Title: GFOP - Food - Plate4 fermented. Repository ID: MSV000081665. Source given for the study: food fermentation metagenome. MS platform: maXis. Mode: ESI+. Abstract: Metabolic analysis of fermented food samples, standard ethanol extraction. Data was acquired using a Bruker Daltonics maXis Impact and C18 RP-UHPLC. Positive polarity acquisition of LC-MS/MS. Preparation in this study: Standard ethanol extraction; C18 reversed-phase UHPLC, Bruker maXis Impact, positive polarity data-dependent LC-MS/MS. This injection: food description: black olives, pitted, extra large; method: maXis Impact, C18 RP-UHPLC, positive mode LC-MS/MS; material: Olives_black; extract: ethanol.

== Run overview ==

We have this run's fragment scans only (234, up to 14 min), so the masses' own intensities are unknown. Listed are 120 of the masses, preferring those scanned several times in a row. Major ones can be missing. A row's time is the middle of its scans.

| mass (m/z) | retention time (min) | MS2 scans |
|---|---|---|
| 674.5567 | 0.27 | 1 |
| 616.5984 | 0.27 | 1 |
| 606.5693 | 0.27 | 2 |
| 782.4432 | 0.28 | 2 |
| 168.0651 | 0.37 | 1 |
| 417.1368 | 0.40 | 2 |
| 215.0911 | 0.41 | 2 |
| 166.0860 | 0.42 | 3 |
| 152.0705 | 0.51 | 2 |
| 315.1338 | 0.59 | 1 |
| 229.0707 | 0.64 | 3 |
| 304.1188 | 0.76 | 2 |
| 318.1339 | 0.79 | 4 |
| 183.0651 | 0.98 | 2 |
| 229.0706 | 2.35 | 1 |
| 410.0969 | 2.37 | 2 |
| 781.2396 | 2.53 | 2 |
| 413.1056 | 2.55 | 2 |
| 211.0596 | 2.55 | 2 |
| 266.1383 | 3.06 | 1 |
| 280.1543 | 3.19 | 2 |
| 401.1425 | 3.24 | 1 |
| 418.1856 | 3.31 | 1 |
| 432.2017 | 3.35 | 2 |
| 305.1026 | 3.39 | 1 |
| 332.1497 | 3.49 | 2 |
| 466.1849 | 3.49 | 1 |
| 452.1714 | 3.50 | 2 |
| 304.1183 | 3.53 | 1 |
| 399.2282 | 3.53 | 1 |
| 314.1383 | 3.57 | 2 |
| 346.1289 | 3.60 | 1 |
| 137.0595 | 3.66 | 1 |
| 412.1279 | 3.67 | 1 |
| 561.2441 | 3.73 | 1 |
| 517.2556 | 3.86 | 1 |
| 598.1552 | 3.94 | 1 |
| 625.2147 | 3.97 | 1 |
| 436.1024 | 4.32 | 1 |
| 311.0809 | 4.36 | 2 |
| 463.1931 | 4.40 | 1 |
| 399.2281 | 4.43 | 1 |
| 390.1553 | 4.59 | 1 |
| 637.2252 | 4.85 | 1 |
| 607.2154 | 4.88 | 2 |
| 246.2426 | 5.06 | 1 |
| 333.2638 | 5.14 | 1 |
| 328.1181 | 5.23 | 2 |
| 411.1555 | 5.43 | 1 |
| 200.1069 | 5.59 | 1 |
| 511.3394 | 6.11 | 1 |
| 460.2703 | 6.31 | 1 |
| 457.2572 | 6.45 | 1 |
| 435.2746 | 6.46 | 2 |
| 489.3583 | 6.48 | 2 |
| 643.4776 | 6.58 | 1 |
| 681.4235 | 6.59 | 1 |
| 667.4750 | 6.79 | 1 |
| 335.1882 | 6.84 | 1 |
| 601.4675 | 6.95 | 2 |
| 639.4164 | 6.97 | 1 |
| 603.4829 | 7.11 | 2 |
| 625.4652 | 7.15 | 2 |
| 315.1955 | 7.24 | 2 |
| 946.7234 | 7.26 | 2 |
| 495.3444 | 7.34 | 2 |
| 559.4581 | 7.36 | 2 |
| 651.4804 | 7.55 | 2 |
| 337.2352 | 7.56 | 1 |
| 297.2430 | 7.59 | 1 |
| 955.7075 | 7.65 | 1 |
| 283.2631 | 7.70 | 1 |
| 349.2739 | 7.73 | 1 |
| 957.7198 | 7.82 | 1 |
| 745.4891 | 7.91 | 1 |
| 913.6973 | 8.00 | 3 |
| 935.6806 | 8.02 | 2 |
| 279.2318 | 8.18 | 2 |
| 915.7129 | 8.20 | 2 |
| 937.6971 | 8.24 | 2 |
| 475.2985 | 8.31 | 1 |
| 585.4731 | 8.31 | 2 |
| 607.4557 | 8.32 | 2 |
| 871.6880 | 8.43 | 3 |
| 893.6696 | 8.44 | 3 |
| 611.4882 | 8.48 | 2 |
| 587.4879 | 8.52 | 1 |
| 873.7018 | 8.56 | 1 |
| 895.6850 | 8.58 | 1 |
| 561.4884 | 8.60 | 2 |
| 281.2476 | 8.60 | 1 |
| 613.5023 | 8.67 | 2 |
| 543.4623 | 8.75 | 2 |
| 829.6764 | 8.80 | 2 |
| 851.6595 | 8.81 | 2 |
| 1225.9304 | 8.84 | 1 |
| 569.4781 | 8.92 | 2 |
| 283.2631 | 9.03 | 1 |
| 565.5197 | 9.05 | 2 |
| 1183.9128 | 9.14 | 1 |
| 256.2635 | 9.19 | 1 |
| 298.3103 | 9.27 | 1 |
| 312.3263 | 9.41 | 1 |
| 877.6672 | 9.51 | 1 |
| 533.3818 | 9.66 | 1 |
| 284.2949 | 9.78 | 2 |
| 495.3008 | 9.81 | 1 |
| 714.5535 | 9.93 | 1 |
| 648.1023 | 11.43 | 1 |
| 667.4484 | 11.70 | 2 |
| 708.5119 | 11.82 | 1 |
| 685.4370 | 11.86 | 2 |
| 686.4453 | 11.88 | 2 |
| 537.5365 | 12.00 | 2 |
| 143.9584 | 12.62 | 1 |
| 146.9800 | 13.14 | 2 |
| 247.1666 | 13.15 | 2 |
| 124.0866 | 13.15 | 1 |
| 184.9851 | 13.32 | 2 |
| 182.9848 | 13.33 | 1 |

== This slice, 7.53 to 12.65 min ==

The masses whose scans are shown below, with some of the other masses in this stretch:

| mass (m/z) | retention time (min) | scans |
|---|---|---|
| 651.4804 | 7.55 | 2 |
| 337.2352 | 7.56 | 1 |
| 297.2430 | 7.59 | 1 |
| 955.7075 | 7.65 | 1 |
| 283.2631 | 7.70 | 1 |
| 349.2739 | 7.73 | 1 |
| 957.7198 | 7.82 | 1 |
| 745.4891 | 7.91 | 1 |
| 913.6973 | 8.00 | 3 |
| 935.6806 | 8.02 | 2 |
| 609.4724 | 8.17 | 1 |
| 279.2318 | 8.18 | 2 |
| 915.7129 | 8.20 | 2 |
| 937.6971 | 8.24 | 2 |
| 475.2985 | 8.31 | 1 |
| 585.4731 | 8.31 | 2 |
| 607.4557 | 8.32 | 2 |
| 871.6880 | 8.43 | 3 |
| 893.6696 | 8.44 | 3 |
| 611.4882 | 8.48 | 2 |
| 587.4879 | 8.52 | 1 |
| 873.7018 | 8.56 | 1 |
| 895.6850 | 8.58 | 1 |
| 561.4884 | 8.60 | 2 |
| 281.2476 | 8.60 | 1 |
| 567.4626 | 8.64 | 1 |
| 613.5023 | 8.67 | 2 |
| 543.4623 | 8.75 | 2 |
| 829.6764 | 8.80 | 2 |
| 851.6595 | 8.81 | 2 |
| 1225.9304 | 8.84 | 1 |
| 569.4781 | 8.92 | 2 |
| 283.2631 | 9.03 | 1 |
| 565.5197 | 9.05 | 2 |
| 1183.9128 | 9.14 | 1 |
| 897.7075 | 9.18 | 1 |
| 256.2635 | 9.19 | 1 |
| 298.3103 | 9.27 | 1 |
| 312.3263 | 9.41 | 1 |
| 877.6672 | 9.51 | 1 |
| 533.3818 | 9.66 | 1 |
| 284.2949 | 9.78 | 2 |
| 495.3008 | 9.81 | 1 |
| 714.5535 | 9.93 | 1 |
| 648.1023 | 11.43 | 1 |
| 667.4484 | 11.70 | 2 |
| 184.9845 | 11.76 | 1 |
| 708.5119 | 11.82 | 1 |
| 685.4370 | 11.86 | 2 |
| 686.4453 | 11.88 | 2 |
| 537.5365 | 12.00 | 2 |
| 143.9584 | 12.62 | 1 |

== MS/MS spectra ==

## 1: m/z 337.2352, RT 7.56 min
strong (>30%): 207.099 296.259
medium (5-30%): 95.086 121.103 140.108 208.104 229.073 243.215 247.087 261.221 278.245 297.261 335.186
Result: Small ions: 95.086 C7H11+. No formula scored well. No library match.

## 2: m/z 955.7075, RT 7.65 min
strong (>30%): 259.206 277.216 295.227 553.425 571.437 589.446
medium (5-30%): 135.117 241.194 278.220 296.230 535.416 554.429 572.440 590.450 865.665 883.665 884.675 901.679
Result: Small ions: 135.117 C10H15+. No formula scored well. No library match.

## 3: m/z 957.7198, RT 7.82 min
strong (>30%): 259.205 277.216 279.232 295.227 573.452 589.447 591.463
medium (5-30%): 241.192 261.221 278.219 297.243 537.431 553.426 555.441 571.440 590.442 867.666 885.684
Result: No formula scored well. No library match.

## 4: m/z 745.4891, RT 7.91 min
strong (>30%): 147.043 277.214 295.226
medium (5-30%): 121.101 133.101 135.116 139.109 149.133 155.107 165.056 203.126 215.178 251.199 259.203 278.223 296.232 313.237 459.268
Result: Small ions: 155.107 C9H15O2+, 149.133 C11H17+, 133.101 C10H13+, 121.101 C9H13+. No formula scored well. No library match.

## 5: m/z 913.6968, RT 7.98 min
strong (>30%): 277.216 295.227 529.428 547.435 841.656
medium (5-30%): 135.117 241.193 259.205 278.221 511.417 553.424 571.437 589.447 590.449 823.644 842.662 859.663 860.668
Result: Precursor loses 3 H2O to 859.663. Small ions: 135.117 C10H15+. No formula scored well. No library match.

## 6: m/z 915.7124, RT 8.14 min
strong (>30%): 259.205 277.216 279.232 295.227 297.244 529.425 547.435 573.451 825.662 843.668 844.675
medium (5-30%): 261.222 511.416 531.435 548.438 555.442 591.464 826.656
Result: No formula scored well. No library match.

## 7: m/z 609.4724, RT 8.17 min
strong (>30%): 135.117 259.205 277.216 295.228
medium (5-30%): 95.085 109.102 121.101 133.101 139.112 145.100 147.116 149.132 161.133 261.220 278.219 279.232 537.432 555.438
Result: Precursor loses 3 H2O to 555.438. Formula candidates: C36H65O7+ 0.70. The first would be C36H64O7 as [M+H]+. Under C36H65O7+: fragment formulas: 555.438 C36H59O4+, 537.432 C36H57O3+, 295.228 C18H31O3+, 279.232 C18H31O2+, 277.216 C18H29O2+, 261.220 C18H29O+, 259.205 C18H27O+, 161.133 C12H17+, 149.132 C11H17+, 147.116 C11H15+, 145.100 C11H13+, 139.112 C9H15O+, 135.117 C10H15+, 133.101 C10H13+, 121.101 C9H13+, 109.102 C8H13+, 95.085 C7H11+. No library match.

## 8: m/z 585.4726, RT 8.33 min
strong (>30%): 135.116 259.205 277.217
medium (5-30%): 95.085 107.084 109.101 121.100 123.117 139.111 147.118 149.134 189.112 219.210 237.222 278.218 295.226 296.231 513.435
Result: Small ions: 123.117 C9H15+, 109.101 C8H13+, 95.085 C7H11+. No formula scored well. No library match.

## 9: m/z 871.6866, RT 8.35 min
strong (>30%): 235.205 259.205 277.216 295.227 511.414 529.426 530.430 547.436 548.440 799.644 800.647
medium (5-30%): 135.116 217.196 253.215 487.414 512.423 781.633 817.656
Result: Precursor loses 3 H2O to 817.656. No formula scored well. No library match.

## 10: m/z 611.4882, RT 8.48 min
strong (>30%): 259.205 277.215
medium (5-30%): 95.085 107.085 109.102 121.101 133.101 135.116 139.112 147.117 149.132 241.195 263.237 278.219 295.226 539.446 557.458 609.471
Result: Ion formula probably C36H67O7+. (p = 0.70).
Peak assignments:
- 95.085 C7H11+
- 107.085 C8H11+
- 121.101 C9H13+
- 133.101 C10H13+
- 135.116 C10H15+
- 139.112 C9H15O+
- 147.117 C11H15+
- 149.132 C11H17+
- 241.195 C18H25+
- 259.205 C18H27O+
- 263.237 C18H31O+
- 277.215 C18H29O2+
- 295.226 C18H31O3+
- 539.446 C36H59O3+
- 557.458 C36H61O4+ (loss of 3 H2O)

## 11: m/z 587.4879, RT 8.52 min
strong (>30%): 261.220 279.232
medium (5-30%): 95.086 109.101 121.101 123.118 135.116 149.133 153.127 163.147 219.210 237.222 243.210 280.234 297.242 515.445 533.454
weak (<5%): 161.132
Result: Ion C34H67O7+, likely [M+H]+ of C34H66O7; structure open. (p = 0.80).
Peak assignments:
- 95.086 C7H11+
- 109.101 C8H13+
- 121.101 C9H13+
- 135.116 C10H15+
- 149.133 C11H17+
- 153.127 C10H17O+
- 161.132 C12H17+
- 163.147 C12H19+
- 219.210 C16H27+
- 237.222 C16H29O+
- 243.210 C18H27+
- 261.220 C18H29O+
- 279.232 C18H31O2+
- 297.242 C18H33O3+
- 515.445 C34H59O3+
- 533.454 C34H61O4+ (loss of 3 H2O)

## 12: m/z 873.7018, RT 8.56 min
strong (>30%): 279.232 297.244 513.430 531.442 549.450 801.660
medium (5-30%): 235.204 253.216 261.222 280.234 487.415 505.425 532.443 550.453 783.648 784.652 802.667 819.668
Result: Precursor loses 3 H2O to 819.668. No formula scored well. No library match.

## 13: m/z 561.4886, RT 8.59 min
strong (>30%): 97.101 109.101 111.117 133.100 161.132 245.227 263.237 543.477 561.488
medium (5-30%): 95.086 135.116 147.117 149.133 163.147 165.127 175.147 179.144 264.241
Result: The ion is C36H65O4+. (p = 1.00). Class: Fatty Acyls.
Peak assignments:
- 95.086 C7H11+
- 97.101 C7H13+
- 109.101 C8H13+
- 111.117 C8H15+
- 133.100 C10H13+
- 135.116 C10H15+
- 147.117 C11H15+
- 149.133 C11H17+
- 161.132 C12H17+
- 163.147 C12H19+
- 165.127 C11H17O+
- 175.147 C13H19+
- 179.144 C12H19O+
- 245.227 C18H29+
- 263.237 C18H31O+
- 543.477 C36H63O3+ (loss of H2O)
- 561.488 C36H65O4+ precursor

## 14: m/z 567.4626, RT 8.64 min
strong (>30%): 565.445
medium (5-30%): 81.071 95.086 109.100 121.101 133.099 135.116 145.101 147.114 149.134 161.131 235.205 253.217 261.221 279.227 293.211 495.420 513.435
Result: Small ions: 145.101 C11H13+, 121.101 C9H13+, 95.086 C7H11+. No formula scored well. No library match.

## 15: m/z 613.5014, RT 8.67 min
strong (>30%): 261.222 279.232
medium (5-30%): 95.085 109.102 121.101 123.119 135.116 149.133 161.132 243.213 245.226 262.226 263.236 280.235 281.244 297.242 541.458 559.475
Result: Small ions: 161.132 C12H17+, 149.133 C11H17+, 135.116 C10H15+, 121.101 C9H13+, 109.102 C8H13+, 95.085 C7H11+. No formula scored well. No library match.

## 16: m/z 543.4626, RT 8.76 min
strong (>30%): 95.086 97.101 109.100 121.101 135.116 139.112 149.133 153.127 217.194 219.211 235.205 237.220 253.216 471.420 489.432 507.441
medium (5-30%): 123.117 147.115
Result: Ion C32H63O6+, likely [M+H]+ of C32H62O6; structure open. (p = 0.93).
Peak assignments:
- 95.086 C7H11+
- 97.101 C7H13+
- 121.101 C9H13+
- 123.117 C9H15+
- 135.116 C10H15+
- 139.112 C9H15O+
- 149.133 C11H17+
- 153.127 C10H17O+
- 217.194 C16H25+
- 219.211 C16H27+
- 235.205 C16H27O+
- 237.220 C16H29O+
- 253.216 C16H29O2+
- 471.420 C32H55O2+
- 489.432 C32H57O3+ (loss of 3 H2O)
- 507.441 C32H59O4+ (loss of 2 H2O)

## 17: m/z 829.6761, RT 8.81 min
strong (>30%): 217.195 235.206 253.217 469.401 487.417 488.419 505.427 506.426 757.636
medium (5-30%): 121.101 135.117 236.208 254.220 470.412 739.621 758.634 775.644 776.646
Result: Precursor loses 3 H2O to 775.644. Small ions: 135.117 C10H15+, 121.101 C9H13+. No formula scored well. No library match.

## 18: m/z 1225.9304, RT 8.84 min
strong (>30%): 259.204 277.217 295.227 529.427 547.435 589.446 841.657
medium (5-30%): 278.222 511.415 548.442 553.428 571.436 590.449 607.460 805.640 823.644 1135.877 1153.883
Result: No formula scored well. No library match.

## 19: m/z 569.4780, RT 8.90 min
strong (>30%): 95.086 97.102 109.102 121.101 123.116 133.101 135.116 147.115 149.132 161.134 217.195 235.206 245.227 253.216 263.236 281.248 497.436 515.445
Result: Precursor loses 3 H2O to 515.445. Formula candidates: C34H65O6+ 0.73. The first would be C34H64O6 as [M+H]+. Under C34H65O6+: fragments: 515.445 C34H59O3+, 497.436 C34H57O2+, 281.248 C18H33O2+, 263.236 C18H31O+, 253.216 C16H29O2+, 245.227 C18H29+, 235.206 C16H27O+, 217.195 C16H25+, 149.132 C11H17+, 135.116 C10H15+, 133.101 C10H13+, 123.116 C9H15+, 121.101 C9H13+, 109.102 C8H13+, 97.102 C7H13+, 95.086 C7H11+. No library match.

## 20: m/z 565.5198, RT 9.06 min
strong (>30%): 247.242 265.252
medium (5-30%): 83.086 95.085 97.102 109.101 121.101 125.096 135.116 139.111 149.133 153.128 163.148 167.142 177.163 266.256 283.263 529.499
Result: The ion is C36H69O4+. (p = 1.00). Class: Fatty Acyls.
Peak assignments:
- 83.086 C6H11+
- 95.085 C7H11+
- 97.102 C7H13+
- 109.101 C8H13+
- 121.101 C9H13+
- 125.096 C8H13O+
- 135.116 C10H15+
- 139.111 C9H15O+
- 149.133 C11H17+
- 153.128 C10H17O+
- 163.148 C12H19+
- 177.163 C13H21+
- 247.242 C18H31+
- 265.252 C18H33O+
- 283.263 C18H35O2+
- 529.499 C36H65O2+ (loss of 2 H2O)

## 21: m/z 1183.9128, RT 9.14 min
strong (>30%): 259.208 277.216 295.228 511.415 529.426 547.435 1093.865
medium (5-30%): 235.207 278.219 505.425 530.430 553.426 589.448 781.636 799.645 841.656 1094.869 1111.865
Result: No formula scored well. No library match.

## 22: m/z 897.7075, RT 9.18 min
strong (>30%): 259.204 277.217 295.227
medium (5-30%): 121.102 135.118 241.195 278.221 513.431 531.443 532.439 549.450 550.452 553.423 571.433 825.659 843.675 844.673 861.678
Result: Precursor loses 3 H2O to 843.675. Small ions: 135.118 C10H15+, 121.102 C9H13+. No formula scored well. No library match.

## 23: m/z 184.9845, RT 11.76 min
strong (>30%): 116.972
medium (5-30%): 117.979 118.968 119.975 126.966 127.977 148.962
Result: Reads as inorganic or metal-containing ion. (p = 0.80)

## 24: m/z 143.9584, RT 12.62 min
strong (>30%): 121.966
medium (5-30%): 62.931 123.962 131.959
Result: Reads as inorganic or metal-containing ion. (p = 0.80)

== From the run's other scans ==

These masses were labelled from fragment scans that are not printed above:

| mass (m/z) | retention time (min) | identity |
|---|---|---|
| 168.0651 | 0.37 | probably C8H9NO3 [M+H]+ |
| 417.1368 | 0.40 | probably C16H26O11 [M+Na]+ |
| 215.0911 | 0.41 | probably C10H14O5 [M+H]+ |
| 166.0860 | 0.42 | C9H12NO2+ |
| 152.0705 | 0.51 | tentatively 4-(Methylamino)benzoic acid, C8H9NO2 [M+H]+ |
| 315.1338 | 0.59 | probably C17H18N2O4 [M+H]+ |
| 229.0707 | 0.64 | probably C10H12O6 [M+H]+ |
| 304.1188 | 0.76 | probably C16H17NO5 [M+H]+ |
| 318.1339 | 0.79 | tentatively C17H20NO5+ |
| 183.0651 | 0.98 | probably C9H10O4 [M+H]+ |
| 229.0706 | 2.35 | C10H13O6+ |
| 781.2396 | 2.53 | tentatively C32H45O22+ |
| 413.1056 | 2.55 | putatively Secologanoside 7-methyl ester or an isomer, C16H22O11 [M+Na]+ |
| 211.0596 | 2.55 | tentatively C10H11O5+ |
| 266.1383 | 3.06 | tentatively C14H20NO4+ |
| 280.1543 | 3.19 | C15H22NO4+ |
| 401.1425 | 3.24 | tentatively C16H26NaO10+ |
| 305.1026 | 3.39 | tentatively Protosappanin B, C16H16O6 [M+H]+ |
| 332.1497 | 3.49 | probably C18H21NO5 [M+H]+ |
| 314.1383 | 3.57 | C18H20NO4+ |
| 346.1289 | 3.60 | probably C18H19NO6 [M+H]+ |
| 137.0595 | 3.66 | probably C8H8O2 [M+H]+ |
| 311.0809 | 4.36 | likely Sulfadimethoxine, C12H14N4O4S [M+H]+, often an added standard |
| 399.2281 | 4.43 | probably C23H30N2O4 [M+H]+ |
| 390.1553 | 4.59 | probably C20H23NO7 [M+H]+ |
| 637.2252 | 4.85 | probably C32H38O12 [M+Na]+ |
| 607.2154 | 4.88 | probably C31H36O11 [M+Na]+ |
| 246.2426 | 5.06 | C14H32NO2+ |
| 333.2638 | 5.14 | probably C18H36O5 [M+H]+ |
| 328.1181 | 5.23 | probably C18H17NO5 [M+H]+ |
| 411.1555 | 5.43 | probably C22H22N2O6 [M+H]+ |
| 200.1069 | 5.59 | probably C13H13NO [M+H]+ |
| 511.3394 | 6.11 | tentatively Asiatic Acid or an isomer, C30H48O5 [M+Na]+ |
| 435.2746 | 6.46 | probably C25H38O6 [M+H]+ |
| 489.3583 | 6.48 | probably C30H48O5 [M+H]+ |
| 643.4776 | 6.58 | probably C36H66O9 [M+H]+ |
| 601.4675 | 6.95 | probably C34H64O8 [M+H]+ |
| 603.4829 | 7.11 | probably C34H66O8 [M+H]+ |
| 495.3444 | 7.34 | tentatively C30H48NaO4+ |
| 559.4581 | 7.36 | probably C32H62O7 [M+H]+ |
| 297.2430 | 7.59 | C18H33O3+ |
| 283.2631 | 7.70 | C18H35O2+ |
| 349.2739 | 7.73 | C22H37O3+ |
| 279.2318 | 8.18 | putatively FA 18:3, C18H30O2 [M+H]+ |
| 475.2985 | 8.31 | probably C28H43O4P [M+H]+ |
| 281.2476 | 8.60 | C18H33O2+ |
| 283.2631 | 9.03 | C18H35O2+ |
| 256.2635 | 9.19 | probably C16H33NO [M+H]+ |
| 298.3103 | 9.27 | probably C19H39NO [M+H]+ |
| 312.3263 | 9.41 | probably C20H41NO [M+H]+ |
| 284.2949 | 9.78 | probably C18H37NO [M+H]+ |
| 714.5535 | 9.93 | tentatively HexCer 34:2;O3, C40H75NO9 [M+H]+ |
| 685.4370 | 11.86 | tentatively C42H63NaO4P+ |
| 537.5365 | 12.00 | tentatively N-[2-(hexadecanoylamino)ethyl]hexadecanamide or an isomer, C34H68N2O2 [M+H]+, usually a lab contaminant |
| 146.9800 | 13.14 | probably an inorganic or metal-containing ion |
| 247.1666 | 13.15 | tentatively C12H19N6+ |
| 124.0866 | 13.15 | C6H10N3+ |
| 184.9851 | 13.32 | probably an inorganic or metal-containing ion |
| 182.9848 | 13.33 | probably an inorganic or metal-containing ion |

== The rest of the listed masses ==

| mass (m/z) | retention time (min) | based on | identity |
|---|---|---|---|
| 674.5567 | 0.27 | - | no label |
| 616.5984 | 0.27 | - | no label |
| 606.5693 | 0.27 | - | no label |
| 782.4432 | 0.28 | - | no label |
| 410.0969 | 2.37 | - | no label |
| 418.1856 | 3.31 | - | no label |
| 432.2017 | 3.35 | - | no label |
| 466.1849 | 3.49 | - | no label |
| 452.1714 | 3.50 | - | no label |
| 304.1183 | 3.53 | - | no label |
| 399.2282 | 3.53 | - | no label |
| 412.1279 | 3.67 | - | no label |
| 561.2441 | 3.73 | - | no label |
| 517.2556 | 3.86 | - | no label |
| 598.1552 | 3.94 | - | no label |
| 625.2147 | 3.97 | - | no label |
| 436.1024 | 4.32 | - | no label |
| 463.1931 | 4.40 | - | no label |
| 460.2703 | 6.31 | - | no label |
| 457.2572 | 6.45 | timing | probably [M+Na]+ of the molecule that gives 435.2746 (C25H38O6) |
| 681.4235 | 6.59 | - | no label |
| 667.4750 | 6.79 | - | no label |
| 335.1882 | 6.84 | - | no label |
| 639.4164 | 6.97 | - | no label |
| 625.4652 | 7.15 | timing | probably [M+Na]+ of the molecule that gives 603.4829 (C34H66O8) |
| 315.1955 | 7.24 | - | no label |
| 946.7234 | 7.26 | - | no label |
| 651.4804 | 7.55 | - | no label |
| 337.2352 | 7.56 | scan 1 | no label |
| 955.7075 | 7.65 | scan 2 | no label |
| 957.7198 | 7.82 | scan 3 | no label |
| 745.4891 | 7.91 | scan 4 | no label |
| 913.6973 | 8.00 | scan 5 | no label |
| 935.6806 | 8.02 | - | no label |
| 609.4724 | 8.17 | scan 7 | no label |
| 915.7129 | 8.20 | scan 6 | no label |
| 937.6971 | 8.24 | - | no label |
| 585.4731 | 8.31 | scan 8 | no label |
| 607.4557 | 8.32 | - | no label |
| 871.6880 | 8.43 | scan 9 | no label |
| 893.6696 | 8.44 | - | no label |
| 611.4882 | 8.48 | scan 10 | tentatively C36H67O7+ |
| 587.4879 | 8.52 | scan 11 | probably C34H66O7 [M+H]+ |
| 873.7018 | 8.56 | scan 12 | no label |
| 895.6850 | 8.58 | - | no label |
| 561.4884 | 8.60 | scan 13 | C36H65O4+ |
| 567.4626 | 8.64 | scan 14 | no label |
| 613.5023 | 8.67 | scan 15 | no label |
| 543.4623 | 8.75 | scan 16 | probably C32H62O6 [M+H]+ |
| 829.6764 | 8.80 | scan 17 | no label |
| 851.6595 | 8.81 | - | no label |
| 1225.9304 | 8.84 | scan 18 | no label |
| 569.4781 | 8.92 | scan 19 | no label |
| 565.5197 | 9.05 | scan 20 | C36H69O4+ |
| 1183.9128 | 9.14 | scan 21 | no label |
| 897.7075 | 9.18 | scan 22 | no label |
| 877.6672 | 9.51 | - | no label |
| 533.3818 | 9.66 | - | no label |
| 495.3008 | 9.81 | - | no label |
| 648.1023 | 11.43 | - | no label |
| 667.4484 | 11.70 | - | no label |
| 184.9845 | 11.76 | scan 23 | probably an inorganic or metal-containing ion |
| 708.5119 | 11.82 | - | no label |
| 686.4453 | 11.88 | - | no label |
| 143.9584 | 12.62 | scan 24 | probably an inorganic or metal-containing ion |

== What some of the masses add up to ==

- At 6.46 min, 2 masses probably come from one molecule, C25H38O6: 435.2746 [M+H]+ and 457.2572 [M+Na]+.
- At 7.11 min, 2 masses probably come from one molecule, C34H66O8: 603.4829 [M+H]+ and 625.4652 [M+Na]+.